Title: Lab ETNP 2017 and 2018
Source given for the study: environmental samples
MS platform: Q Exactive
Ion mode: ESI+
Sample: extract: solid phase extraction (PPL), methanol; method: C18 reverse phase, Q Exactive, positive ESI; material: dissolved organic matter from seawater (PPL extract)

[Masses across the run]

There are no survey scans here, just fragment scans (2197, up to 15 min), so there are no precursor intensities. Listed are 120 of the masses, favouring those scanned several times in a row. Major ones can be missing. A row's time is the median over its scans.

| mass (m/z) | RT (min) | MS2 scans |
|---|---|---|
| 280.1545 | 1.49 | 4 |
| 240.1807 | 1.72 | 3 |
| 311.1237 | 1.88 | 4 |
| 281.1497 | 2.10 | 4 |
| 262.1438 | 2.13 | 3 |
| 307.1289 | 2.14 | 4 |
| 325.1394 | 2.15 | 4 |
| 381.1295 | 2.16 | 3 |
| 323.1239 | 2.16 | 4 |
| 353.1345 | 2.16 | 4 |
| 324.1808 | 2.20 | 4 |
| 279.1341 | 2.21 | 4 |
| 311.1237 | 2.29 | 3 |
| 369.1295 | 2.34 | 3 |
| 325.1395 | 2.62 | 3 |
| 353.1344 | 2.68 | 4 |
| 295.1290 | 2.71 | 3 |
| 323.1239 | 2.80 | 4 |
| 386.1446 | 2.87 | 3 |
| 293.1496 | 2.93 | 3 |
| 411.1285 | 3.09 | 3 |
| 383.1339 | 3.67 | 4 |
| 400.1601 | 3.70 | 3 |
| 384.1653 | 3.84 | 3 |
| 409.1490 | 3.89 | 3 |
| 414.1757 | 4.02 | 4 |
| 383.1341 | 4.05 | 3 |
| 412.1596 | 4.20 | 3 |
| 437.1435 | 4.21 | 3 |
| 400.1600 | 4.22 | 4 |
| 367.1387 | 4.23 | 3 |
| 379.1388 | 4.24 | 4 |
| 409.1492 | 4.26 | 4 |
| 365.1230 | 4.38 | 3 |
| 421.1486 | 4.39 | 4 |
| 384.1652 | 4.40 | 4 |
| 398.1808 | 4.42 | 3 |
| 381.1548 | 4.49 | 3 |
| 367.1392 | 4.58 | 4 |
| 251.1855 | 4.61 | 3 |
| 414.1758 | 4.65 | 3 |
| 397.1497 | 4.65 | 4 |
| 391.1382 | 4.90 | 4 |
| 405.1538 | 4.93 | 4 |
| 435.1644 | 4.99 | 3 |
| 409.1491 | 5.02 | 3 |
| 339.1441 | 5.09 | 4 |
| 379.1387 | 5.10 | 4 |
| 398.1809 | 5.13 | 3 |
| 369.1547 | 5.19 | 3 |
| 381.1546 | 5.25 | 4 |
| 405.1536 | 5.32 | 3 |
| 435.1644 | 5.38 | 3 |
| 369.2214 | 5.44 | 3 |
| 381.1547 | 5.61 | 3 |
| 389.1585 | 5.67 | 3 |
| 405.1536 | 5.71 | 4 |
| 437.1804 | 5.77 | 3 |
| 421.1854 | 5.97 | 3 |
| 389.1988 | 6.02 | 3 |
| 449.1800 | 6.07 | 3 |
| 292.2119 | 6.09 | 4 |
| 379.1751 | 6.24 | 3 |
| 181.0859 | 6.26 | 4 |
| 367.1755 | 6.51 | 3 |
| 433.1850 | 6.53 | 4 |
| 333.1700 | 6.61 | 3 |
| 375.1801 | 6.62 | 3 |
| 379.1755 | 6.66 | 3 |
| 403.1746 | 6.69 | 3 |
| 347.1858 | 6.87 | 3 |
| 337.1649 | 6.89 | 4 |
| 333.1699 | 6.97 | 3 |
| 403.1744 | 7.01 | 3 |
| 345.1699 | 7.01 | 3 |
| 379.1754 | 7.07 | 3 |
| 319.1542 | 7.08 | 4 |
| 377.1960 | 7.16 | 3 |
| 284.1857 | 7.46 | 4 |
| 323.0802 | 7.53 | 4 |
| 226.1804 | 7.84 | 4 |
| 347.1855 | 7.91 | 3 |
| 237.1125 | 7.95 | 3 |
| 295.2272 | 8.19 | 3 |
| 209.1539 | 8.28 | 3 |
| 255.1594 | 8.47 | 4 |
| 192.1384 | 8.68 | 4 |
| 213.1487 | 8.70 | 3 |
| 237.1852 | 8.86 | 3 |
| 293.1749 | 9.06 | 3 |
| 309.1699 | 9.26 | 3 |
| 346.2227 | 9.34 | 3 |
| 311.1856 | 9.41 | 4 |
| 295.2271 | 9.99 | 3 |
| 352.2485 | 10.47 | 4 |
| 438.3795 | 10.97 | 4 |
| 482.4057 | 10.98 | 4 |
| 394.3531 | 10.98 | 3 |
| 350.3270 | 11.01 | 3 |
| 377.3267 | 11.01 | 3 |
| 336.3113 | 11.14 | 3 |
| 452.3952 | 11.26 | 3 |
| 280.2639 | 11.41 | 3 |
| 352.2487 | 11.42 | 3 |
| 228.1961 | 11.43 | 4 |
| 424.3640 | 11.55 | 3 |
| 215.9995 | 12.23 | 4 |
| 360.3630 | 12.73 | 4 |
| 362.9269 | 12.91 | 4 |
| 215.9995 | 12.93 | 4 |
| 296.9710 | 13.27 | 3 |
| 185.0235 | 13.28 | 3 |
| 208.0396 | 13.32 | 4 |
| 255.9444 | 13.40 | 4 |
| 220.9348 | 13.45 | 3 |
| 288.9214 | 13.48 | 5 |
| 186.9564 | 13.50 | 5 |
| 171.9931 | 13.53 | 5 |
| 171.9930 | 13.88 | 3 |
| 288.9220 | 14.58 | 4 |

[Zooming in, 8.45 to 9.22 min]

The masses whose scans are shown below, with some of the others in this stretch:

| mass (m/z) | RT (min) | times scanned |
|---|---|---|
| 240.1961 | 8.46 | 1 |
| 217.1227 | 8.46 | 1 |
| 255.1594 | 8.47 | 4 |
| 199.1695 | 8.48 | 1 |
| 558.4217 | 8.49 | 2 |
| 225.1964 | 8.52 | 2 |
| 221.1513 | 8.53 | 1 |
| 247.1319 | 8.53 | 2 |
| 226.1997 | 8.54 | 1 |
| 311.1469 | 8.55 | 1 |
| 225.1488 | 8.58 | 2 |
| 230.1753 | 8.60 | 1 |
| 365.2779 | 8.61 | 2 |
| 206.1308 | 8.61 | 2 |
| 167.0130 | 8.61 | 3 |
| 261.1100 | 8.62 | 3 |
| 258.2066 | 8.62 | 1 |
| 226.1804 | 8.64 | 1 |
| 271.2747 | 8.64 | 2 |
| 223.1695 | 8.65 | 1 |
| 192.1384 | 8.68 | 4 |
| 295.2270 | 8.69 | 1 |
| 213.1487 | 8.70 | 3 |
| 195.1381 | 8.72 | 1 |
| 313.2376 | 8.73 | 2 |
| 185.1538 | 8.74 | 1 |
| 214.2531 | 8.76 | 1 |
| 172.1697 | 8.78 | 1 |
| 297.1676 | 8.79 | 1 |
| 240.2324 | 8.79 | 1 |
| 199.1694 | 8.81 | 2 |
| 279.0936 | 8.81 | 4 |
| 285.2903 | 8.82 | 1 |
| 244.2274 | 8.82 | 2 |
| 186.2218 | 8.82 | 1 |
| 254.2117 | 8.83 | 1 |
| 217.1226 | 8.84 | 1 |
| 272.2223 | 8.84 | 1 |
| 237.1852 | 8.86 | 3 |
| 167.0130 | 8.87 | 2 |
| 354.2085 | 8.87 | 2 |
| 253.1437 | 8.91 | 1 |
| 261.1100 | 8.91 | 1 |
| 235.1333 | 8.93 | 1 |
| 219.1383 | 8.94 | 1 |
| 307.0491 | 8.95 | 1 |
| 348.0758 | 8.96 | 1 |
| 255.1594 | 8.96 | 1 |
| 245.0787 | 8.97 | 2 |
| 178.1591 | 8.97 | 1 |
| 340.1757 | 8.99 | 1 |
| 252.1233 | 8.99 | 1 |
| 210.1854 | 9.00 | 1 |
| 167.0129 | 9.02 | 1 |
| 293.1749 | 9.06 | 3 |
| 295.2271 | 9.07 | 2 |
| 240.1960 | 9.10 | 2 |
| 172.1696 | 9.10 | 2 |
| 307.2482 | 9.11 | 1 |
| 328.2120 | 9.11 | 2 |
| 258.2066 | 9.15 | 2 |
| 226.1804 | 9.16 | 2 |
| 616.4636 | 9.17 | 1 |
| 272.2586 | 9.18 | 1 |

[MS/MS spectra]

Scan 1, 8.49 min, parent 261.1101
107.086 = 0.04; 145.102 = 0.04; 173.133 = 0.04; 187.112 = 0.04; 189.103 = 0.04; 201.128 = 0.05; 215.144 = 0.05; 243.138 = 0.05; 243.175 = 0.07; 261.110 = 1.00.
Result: Likely formula C13H18O4 ([M+Na]+, ion C13H18NaO4+). Estimated probability 0.80.
Peak formulas, by exact mass: 261.110 precursor | 187.112 C13H15O+ | 145.102 C11H13+ | 107.086 C8H11+

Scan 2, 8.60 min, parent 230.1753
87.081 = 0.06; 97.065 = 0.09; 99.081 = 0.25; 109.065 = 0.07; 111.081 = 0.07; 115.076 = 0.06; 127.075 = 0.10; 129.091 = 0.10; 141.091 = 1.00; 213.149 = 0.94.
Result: Likely formula C12H20O3 ([M+NH4]+, ion C12H24NO3+). Estimated probability 0.94.
Peak formulas, by exact mass: 213.149 C12H21O3+ | 141.091 C8H13O2+ | 129.091 C7H13O2+ | 127.075 C7H11O2+ | 115.076 C6H11O2+ | 111.081 C7H11O+ | 109.065 C7H9O+ | 99.081 C6H11O+ | 97.065 C6H9O+ | 87.081 C5H11O+

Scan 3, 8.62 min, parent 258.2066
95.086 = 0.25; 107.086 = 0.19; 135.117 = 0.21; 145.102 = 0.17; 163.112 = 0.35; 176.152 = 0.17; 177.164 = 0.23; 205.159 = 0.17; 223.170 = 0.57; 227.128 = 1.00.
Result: Likely formula C14H24O3 ([M+NH4]+, ion C14H28NO3+). Estimated probability 0.84.
Peak formulas, by exact mass: 223.170 C14H23O2+ | 205.159 C14H21O+ | 177.164 C13H21+ | 163.112 C11H15O+ | 145.102 C11H13+ | 135.117 C10H15+ | 107.086 C8H11+ | 95.086 C7H11+

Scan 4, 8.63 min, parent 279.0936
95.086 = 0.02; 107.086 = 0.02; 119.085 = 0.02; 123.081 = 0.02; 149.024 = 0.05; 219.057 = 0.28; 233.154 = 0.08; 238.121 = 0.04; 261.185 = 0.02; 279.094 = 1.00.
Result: Composition C18H16OP+; not identified further. This scan alone may not settle the call.

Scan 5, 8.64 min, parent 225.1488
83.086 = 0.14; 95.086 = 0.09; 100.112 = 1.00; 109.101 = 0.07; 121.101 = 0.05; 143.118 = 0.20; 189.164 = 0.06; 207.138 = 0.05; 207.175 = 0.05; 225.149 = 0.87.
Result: Likely formula C13H20O3 ([M+H]+, ion C13H21O3+).

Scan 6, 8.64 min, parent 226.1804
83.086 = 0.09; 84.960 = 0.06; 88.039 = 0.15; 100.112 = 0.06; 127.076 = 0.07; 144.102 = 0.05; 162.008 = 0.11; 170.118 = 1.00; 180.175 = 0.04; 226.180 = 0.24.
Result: Likely formula C13H23NO2 ([M+H]+, ion C13H24NO2+). Estimated probability 0.82.
Peak formulas, by exact mass: 226.180 precursor | 170.118 C9H16NO2+ | 144.102 C7H14NO2+ | 127.076 C7H11O2+ | 100.112 C6H14N+ | 88.039 C3H6NO2+ | 83.086 C6H11+

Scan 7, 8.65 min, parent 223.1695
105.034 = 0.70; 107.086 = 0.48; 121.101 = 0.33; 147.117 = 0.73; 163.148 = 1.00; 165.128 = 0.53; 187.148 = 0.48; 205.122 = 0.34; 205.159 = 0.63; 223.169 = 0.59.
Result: Elutes with scan 3, and the two masses fit one molecule, C14H24O3, as [M+NH4]+ there and [M+H-H2O]+ here. So this ion is probably C14H23O2+.
Peak formulas, by exact mass: 223.169 precursor | 205.159 C14H21O+ | 187.148 C14H19+ | 165.128 C11H17O+ | 163.148 C12H19+ | 147.117 C11H15+ | 121.101 C9H13+ | 107.086 C8H11+ | 105.034 C7H5O+

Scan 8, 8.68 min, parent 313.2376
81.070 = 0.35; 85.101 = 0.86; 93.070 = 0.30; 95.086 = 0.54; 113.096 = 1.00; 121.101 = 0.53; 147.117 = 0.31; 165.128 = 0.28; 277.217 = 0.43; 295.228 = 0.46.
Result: Composition C18H33O4+; not identified further. Estimated probability 0.99.
Peak formulas, by exact mass: 295.228 C18H31O3+ | 277.217 C18H29O2+ | 165.128 C11H17O+ | 147.117 C11H15+ | 121.101 C9H13+ | 113.096 C7H13O+ | 95.086 C7H11+ | 93.070 C7H9+ | 85.101 C6H13+ | 81.070 C6H9+

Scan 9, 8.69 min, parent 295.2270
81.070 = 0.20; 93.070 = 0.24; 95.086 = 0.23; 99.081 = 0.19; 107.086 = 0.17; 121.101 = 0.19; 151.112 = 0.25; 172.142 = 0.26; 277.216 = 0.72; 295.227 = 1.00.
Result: Composition C18H31O3+; not identified further. Estimated probability 1.00.
Peak formulas, by exact mass: 295.227 precursor | 277.216 C18H29O2+ | 151.112 C10H15O+ | 121.101 C9H13+ | 107.086 C8H11+ | 99.081 C6H11O+ | 95.086 C7H11+ | 93.070 C7H9+ | 81.070 C6H9+

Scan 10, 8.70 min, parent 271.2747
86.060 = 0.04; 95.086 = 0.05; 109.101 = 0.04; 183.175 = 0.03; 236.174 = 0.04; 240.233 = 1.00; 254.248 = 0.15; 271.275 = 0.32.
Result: [M+H]+ of C16H34N2O; a weak lead is N-[3-(methylamino)propyl]dodecanamide, CCCCCCCCCCCC(=O)NCCCNC or something close to it. Estimated probability 0.64.
Peak formulas, by exact mass: 271.275 precursor | 254.248 C16H32NO+ | 240.233 C15H30NO+ | 95.086 C7H11+

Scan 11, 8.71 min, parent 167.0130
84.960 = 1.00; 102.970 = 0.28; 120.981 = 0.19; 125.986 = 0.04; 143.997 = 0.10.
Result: Likely inorganic or metal-containing ion. Estimated probability 0.80.

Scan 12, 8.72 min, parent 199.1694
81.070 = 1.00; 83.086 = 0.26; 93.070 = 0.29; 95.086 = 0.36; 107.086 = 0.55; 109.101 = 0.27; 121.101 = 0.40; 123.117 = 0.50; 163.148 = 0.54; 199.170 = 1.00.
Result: Composition C12H23O2+; not identified further. Estimated probability 1.00.
Peak formulas, by exact mass: 199.170 precursor | 163.148 C12H19+ | 123.117 C9H15+ | 121.101 C9H13+ | 109.101 C8H13+ | 107.086 C8H11+ | 95.086 C7H11+ | 93.070 C7H9+ | 83.086 C6H11+ | 81.070 C6H9+

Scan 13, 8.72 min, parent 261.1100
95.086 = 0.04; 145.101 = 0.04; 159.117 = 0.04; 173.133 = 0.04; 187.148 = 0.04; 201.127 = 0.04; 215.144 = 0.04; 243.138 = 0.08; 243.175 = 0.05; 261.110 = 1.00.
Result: Likely formula C13H18O4 ([M+Na]+, ion C13H18NaO4+). Estimated probability 0.82.
Peak formulas, by exact mass: 261.110 precursor | 159.117 C12H15+ | 145.101 C11H13+ | 95.086 C7H11+

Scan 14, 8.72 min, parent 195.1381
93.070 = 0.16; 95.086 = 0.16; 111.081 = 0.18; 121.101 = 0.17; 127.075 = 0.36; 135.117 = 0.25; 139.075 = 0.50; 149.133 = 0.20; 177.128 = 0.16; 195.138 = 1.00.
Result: Composition C12H19O2+; not identified further. Estimated probability 1.00.
Peak formulas, by exact mass: 195.138 precursor | 177.128 C12H17O+ | 149.133 C11H17+ | 139.075 C8H11O2+ | 135.117 C10H15+ | 127.075 C7H11O2+ | 121.101 C9H13+ | 111.081 C7H11O+ | 95.086 C7H11+ | 93.070 C7H9+

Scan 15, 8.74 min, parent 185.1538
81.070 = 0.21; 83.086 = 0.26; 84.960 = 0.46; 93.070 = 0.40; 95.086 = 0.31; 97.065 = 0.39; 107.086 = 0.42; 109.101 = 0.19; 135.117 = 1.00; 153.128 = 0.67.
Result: Likely formula C11H20O2 ([M+H]+, ion C11H21O2+). Estimated probability 0.93.
Peak formulas, by exact mass: 153.128 C10H17O+ | 135.117 C10H15+ | 109.101 C8H13+ | 107.086 C8H11+ | 97.065 C6H9O+ | 95.086 C7H11+ | 93.070 C7H9+ | 83.086 C6H11+ | 81.070 C6H9+

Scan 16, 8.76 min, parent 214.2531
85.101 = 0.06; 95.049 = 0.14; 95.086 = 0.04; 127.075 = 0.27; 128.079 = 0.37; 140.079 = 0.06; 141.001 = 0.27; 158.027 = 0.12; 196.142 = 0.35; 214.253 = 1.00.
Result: Ion formula probably C14H32N+. This scan alone may not settle the call. Some main peaks are unassigned, so the spectrum may be mixed.

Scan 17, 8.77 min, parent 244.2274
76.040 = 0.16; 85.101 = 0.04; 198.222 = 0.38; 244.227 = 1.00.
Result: [M+H]+ of C14H29NO2; a weak lead is 2-(dodecylamino)acetic acid, CCCCCCCCCCCCNCC(=O)O or something close to it. Estimated probability 0.63. Likely class: Carboxylic acids and derivatives.
Peak formulas, by exact mass: 244.227 precursor | 198.222 C13H28N+ | 85.101 C6H13+ | 76.040 C2H6NO2+

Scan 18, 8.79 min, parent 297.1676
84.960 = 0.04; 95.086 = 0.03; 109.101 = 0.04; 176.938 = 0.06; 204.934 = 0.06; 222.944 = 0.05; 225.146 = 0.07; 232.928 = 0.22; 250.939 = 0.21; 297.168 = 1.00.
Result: Composition C14H26NaO5+; not identified further. Another ion of the same compound would help confirm this.

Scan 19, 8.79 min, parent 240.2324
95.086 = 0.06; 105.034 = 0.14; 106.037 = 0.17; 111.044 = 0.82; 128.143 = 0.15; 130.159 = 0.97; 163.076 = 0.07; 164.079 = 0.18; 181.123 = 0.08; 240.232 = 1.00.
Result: Composition C15H30NO+; not identified further. This scan alone may not settle the call.

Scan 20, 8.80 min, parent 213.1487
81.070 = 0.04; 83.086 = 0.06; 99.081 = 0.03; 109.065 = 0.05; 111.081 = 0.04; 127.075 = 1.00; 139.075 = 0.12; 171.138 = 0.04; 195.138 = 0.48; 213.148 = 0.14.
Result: Composition C12H21O3+; not identified further. Estimated probability 1.00.
Peak formulas, by exact mass: 213.148 precursor | 195.138 C12H19O2+ | 139.075 C8H11O2+ | 127.075 C7H11O2+ | 109.065 C7H9O+ | 83.086 C6H11+ | 81.070 C6H9+

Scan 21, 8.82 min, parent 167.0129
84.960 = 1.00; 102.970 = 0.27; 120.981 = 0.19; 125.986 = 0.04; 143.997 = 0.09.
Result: Likely inorganic or metal-containing ion. Estimated probability 0.80.

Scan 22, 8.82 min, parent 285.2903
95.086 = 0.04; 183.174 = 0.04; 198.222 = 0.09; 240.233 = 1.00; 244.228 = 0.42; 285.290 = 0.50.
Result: Likely formula C17H36N2O ([M+H]+, ion C17H37N2O+). Estimated probability 0.95.
Possible structures for C17H36N2O [M+H]+ (probability): N-[3-(Dimethylamino)propyl]dodecanamide, CCCCCCCCCCCC(=O)NCCCN(C)C: 0.15 | N-[2-(dimethylamino)ethyl]tridecanamide, CCCCCCCCCCCCC(=O)NCCN(C)C: 0.03 | other: 0.82
Peak formulas, by exact mass: 285.290 precursor | 240.233 C15H30NO+ | 198.222 C13H28N+ | 95.086 C7H11+

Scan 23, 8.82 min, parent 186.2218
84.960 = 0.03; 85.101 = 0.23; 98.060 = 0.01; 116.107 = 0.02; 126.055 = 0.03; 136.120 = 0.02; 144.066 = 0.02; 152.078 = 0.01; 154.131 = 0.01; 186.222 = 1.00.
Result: Composition C12H28N+; not identified further. Estimated probability 0.99. Likely class: Organonitrogen compounds.
Peak formulas, by exact mass: 186.222 precursor | 85.101 C6H13+

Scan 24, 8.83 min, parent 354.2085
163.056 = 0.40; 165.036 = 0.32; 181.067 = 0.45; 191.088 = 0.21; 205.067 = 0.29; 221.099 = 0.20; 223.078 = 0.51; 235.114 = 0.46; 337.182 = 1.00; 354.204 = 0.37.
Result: Precursor loses NH3 to 337.182.

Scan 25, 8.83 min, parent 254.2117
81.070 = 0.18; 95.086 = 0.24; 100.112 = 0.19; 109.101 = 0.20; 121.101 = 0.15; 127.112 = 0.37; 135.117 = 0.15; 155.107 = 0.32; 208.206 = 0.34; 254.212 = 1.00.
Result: Ion formula probably C15H28NO2+. Estimated probability 0.87.
Peak formulas, by exact mass: 254.212 precursor | 208.206 C14H26N+ | 155.107 C9H15O2+ | 135.117 C10H15+ | 127.112 C8H15O+ | 121.101 C9H13+ | 109.101 C8H13+ | 100.112 C6H14N+ | 95.086 C7H11+ | 81.070 C6H9+

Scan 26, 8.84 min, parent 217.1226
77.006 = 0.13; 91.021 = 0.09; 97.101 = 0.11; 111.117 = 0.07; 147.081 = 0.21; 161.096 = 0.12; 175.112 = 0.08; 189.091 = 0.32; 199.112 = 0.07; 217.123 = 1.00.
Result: Composition C14H17O2+; not identified further. Estimated probability 0.98.
Peak formulas, by exact mass: 217.123 precursor | 199.112 C14H15O+ | 189.091 C12H13O2+ | 175.112 C12H15O+ | 161.096 C11H13O+ | 147.081 C10H11O+ | 97.101 C7H13+

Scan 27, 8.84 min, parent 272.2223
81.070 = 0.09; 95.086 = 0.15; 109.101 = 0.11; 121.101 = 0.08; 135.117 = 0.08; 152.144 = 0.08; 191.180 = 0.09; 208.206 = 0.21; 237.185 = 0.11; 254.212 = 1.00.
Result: Likely formula C15H29NO3 ([M+H]+, ion C15H30NO3+). Estimated probability 0.98.
Possible structures for C15H29NO3 [M+H]+ (probability): 15-amino-15-oxopentadecanoic acid, NC(=O)CCCCCCCCCCCCCC(=O)O (in silico): 0.16 | other: 0.84
Peak formulas, by exact mass: 254.212 C15H28NO2+ | 237.185 C15H25O2+ | 208.206 C14H26N+ | 191.180 C14H23+ | 152.144 C10H18N+ | 135.117 C10H15+ | 121.101 C9H13+ | 109.101 C8H13+ | 95.086 C7H11+ | 81.070 C6H9+

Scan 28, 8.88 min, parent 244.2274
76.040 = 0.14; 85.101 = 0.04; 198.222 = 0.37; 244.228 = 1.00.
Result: [M+H]+ of C14H29NO2; a weak lead is 2-(dodecylamino)acetic acid, CCCCCCCCCCCCNCC(=O)O or something close to it. Estimated probability 0.63. Likely class: Carboxylic acids and derivatives.
Peak formulas, by exact mass: 244.228 precursor | 198.222 C13H28N+ | 85.101 C6H13+ | 76.040 C2H6NO2+

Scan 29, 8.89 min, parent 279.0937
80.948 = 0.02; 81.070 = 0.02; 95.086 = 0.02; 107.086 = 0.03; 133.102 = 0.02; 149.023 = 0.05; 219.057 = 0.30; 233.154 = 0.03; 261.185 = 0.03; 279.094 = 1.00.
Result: Ion formula probably C18H16OP+. This scan alone may not settle the call.

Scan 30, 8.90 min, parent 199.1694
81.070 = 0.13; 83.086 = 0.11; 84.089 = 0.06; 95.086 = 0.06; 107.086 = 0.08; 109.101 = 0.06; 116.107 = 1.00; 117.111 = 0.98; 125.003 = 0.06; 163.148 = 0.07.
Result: Likely formula C12H22O2 ([M+H]+, ion C12H23O2+). Some main peaks are unassigned, so the spectrum may be mixed.

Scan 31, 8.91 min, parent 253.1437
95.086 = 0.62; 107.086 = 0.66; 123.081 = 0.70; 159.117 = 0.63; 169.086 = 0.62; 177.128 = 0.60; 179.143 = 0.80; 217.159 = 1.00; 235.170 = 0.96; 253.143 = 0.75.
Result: Ion formula probably C14H21O4+. Estimated probability 0.82.
Peak formulas, by exact mass: 253.143 precursor | 179.143 C12H19O+ | 177.128 C12H17O+ | 169.086 C9H13O3+ | 159.117 C12H15+ | 123.081 C8H11O+ | 107.086 C8H11+ | 95.086 C7H11+

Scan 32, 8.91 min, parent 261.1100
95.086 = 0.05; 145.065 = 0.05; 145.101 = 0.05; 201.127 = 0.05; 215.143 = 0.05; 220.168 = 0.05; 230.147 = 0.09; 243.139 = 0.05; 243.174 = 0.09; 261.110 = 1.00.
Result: Likely formula C13H18O4 ([M+Na]+, ion C13H18NaO4+). Estimated probability 0.79.
Peak formulas, by exact mass: 261.110 precursor | 145.101 C11H13+ | 145.065 C10H9O+ | 95.086 C7H11+

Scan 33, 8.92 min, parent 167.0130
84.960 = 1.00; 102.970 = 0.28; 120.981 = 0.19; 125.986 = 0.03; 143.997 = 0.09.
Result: Likely inorganic or metal-containing ion. Estimated probability 0.80.

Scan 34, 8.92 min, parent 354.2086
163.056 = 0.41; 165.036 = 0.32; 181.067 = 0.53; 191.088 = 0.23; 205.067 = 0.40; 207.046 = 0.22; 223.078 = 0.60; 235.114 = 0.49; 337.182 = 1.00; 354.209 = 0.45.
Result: Precursor loses NH3 to 337.182.

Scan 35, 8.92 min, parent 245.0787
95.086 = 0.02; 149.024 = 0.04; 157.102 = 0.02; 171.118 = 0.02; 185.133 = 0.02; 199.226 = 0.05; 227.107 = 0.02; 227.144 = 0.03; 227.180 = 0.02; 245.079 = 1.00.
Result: Likely formula C12H14O4 ([M+Na]+, ion C12H14NaO4+).

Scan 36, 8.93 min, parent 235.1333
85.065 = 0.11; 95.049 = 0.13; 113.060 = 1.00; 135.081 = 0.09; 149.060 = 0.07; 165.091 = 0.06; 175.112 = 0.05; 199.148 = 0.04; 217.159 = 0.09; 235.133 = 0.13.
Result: Composition C14H19O3+; not identified further. Estimated probability 0.99.
Peak formulas, by exact mass: 235.133 precursor | 175.112 C12H15O+ | 165.091 C10H13O2+ | 149.060 C9H9O2+ | 135.081 C9H11O+ | 113.060 C6H9O2+ | 95.049 C6H7O+ | 85.065 C5H9O+

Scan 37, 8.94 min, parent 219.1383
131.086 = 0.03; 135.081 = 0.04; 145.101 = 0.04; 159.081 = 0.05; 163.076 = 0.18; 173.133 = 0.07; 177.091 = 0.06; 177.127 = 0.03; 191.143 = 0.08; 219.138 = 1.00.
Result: Composition C14H19O2+; not identified further. Estimated probability 0.99.
Peak formulas, by exact mass: 219.138 precursor | 191.143 C13H19O+ | 177.127 C12H17O+ | 177.091 C11H13O2+ | 173.133 C13H17+ | 163.076 C10H11O2+ | 159.081 C11H11O+ | 145.101 C11H13+ | 135.081 C9H11O+ | 131.086 C10H11+

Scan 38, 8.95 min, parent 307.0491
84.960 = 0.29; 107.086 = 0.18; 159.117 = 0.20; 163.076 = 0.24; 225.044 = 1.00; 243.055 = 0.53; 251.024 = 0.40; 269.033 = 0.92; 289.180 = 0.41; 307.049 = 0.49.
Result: Likely metal adduct ion. This scan alone may not settle the call. Estimated probability 0.86.

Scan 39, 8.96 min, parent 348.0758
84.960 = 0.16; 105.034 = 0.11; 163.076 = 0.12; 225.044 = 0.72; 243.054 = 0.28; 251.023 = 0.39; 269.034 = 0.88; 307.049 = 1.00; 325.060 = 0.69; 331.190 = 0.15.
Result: Likely metal adduct ion. Estimated probability 0.64.

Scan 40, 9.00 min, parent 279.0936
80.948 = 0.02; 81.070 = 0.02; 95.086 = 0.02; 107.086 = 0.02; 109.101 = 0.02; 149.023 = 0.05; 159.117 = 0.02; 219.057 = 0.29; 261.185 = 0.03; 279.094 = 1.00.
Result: Ion formula probably C18H16OP+. This scan alone may not settle the call.

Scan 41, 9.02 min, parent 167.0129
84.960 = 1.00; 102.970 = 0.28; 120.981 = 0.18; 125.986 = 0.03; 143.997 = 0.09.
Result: Likely inorganic or metal-containing ion. Estimated probability 0.80.

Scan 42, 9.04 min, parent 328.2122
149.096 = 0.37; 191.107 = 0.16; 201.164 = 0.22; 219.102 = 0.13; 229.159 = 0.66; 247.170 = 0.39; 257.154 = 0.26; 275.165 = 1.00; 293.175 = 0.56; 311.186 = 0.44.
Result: Likely formula C17H26O5 ([M+NH4]+, ion C17H30NO5+). Estimated probability 1.00.
Peak formulas, by exact mass: 311.186 C17H27O5+ | 293.175 C17H25O4+ | 275.165 C17H23O3+ | 257.154 C17H21O2+ | 247.170 C16H23O2+ | 229.159 C16H21O+ | 201.164 C15H21+ | 149.096 C10H13O+

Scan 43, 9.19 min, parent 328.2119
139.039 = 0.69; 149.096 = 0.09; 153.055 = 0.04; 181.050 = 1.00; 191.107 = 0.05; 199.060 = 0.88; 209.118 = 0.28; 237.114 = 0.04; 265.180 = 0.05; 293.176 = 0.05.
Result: Likely formula C17H26O5 ([M+NH4]+, ion C17H30NO5+). Estimated probability 0.87.
Peak formulas, by exact mass: 293.176 C17H25O4+ | 265.180 C16H25O3+ | 209.118 C12H17O3+ | 199.060 C9H11O5+ | 153.055 C8H9O3+ | 149.096 C10H13O+ | 139.039 C7H7O3+

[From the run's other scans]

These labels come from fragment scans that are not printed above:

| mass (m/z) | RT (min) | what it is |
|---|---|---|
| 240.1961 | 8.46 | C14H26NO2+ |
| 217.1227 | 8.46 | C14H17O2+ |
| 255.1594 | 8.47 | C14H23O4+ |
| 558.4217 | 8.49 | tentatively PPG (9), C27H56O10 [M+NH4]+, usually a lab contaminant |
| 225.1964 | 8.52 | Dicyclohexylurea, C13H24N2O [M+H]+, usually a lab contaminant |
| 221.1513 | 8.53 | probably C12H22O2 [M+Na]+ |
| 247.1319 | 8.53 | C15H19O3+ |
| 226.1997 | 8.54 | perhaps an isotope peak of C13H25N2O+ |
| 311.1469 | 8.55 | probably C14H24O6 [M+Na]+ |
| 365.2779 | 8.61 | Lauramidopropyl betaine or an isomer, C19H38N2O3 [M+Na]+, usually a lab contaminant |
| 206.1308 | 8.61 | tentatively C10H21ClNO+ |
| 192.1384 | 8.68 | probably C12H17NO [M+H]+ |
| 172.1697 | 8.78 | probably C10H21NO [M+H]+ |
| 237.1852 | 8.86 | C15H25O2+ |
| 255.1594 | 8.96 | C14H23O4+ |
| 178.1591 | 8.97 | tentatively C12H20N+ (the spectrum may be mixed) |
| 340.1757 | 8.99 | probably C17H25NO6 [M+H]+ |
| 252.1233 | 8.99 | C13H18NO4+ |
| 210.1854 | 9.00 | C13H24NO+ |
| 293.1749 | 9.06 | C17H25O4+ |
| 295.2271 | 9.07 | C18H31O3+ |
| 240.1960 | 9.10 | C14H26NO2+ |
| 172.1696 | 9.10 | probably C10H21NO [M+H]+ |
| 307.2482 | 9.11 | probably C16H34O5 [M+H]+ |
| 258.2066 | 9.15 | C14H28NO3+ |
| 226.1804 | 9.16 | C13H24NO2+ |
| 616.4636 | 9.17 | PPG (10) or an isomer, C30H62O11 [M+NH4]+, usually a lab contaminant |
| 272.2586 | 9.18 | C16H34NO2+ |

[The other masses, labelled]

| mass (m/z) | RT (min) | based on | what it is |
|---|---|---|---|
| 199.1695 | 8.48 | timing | probably [M+H]+ of the molecule that gives 221.1513 (C12H22O2) |
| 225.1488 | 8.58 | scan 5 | probably C13H20O3 [M+H]+ |
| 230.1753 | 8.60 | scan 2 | probably C12H20O3 [M+NH4]+ |
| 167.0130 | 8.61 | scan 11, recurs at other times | probably an inorganic or metal-containing ion (perhaps background, or a peak's tail) |
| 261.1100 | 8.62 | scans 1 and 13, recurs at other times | probably C13H18O4 [M+Na]+ (perhaps background, or a peak's tail) |
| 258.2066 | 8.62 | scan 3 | probably C14H24O3 [M+NH4]+ |
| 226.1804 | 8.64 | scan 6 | probably C13H23NO2 [M+H]+ |
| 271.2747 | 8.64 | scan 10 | tentatively N-[3-(methylamino)propyl]dodecanamide or an isomer, C16H34N2O [M+H]+, usually a lab contaminant |
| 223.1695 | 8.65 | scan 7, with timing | probably [M+H-H2O]+ of the molecule that gives 258.2066 (C14H24O3) |
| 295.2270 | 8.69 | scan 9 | C18H31O3+ |
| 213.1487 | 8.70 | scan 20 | C12H21O3+ |
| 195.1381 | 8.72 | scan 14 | C12H19O2+ |
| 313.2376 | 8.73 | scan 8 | C18H33O4+ |
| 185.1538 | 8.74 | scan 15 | probably C11H20O2 [M+H]+ |
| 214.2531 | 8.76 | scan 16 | tentatively C14H32N+ (the spectrum may be mixed) |
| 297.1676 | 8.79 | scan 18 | probably C14H26NaO5+ |
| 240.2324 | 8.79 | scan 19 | probably C15H30NO+ |
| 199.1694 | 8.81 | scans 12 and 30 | probably C12H22O2 [M+H]+ (the spectrum may be mixed) |
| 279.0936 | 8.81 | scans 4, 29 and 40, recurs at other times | probably C18H16OP+ (perhaps background, or a peak's tail) |
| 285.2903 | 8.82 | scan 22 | probably C17H36N2O [M+H]+ |
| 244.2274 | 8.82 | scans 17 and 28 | tentatively 2-(dodecylamino)acetic acid or an isomer, C14H29NO2 [M+H]+, usually a lab contaminant |
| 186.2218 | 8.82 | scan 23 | C12H28N+ |
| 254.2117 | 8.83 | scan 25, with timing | probably [M+H-H2O]+ of the molecule that gives 272.2223 (C15H29NO3) |
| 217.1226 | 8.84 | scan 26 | C14H17O2+ |
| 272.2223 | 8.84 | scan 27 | probably C15H29NO3 [M+H]+ |
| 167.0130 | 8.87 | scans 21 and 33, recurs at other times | probably an inorganic or metal-containing ion (perhaps background, or a peak's tail) |
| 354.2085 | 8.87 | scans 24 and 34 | unlabelled |
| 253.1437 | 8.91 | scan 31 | tentatively C14H21O4+ |
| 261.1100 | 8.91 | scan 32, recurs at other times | probably C13H18O4 [M+Na]+ (perhaps background, or a peak's tail) |
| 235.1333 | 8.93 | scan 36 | C14H19O3+ |
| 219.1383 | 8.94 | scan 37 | C14H19O2+ |
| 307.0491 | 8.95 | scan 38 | probably a metal adduct ion |
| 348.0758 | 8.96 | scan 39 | probably a metal adduct ion |
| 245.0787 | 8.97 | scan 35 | probably C12H14O4 [M+Na]+ |
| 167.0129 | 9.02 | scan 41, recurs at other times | probably an inorganic or metal-containing ion (perhaps background, or a peak's tail) |
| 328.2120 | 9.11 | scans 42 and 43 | probably C17H26O5 [M+NH4]+ |

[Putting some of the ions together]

- At 8.53 min, 2 masses probably come from one molecule, C12H22O2: 221.1513 [M+Na]+ and 199.1695 [M+H]+.
- At 8.62 min, 2 masses probably come from one molecule, C14H24O3: 258.2066 [M+NH4]+ and 223.1695 [M+H-H2O]+.
- At 8.84 min, 2 masses probably come from one molecule, C15H29NO3: 272.2223 [M+H]+ and 254.2117 [M+H-H2O]+.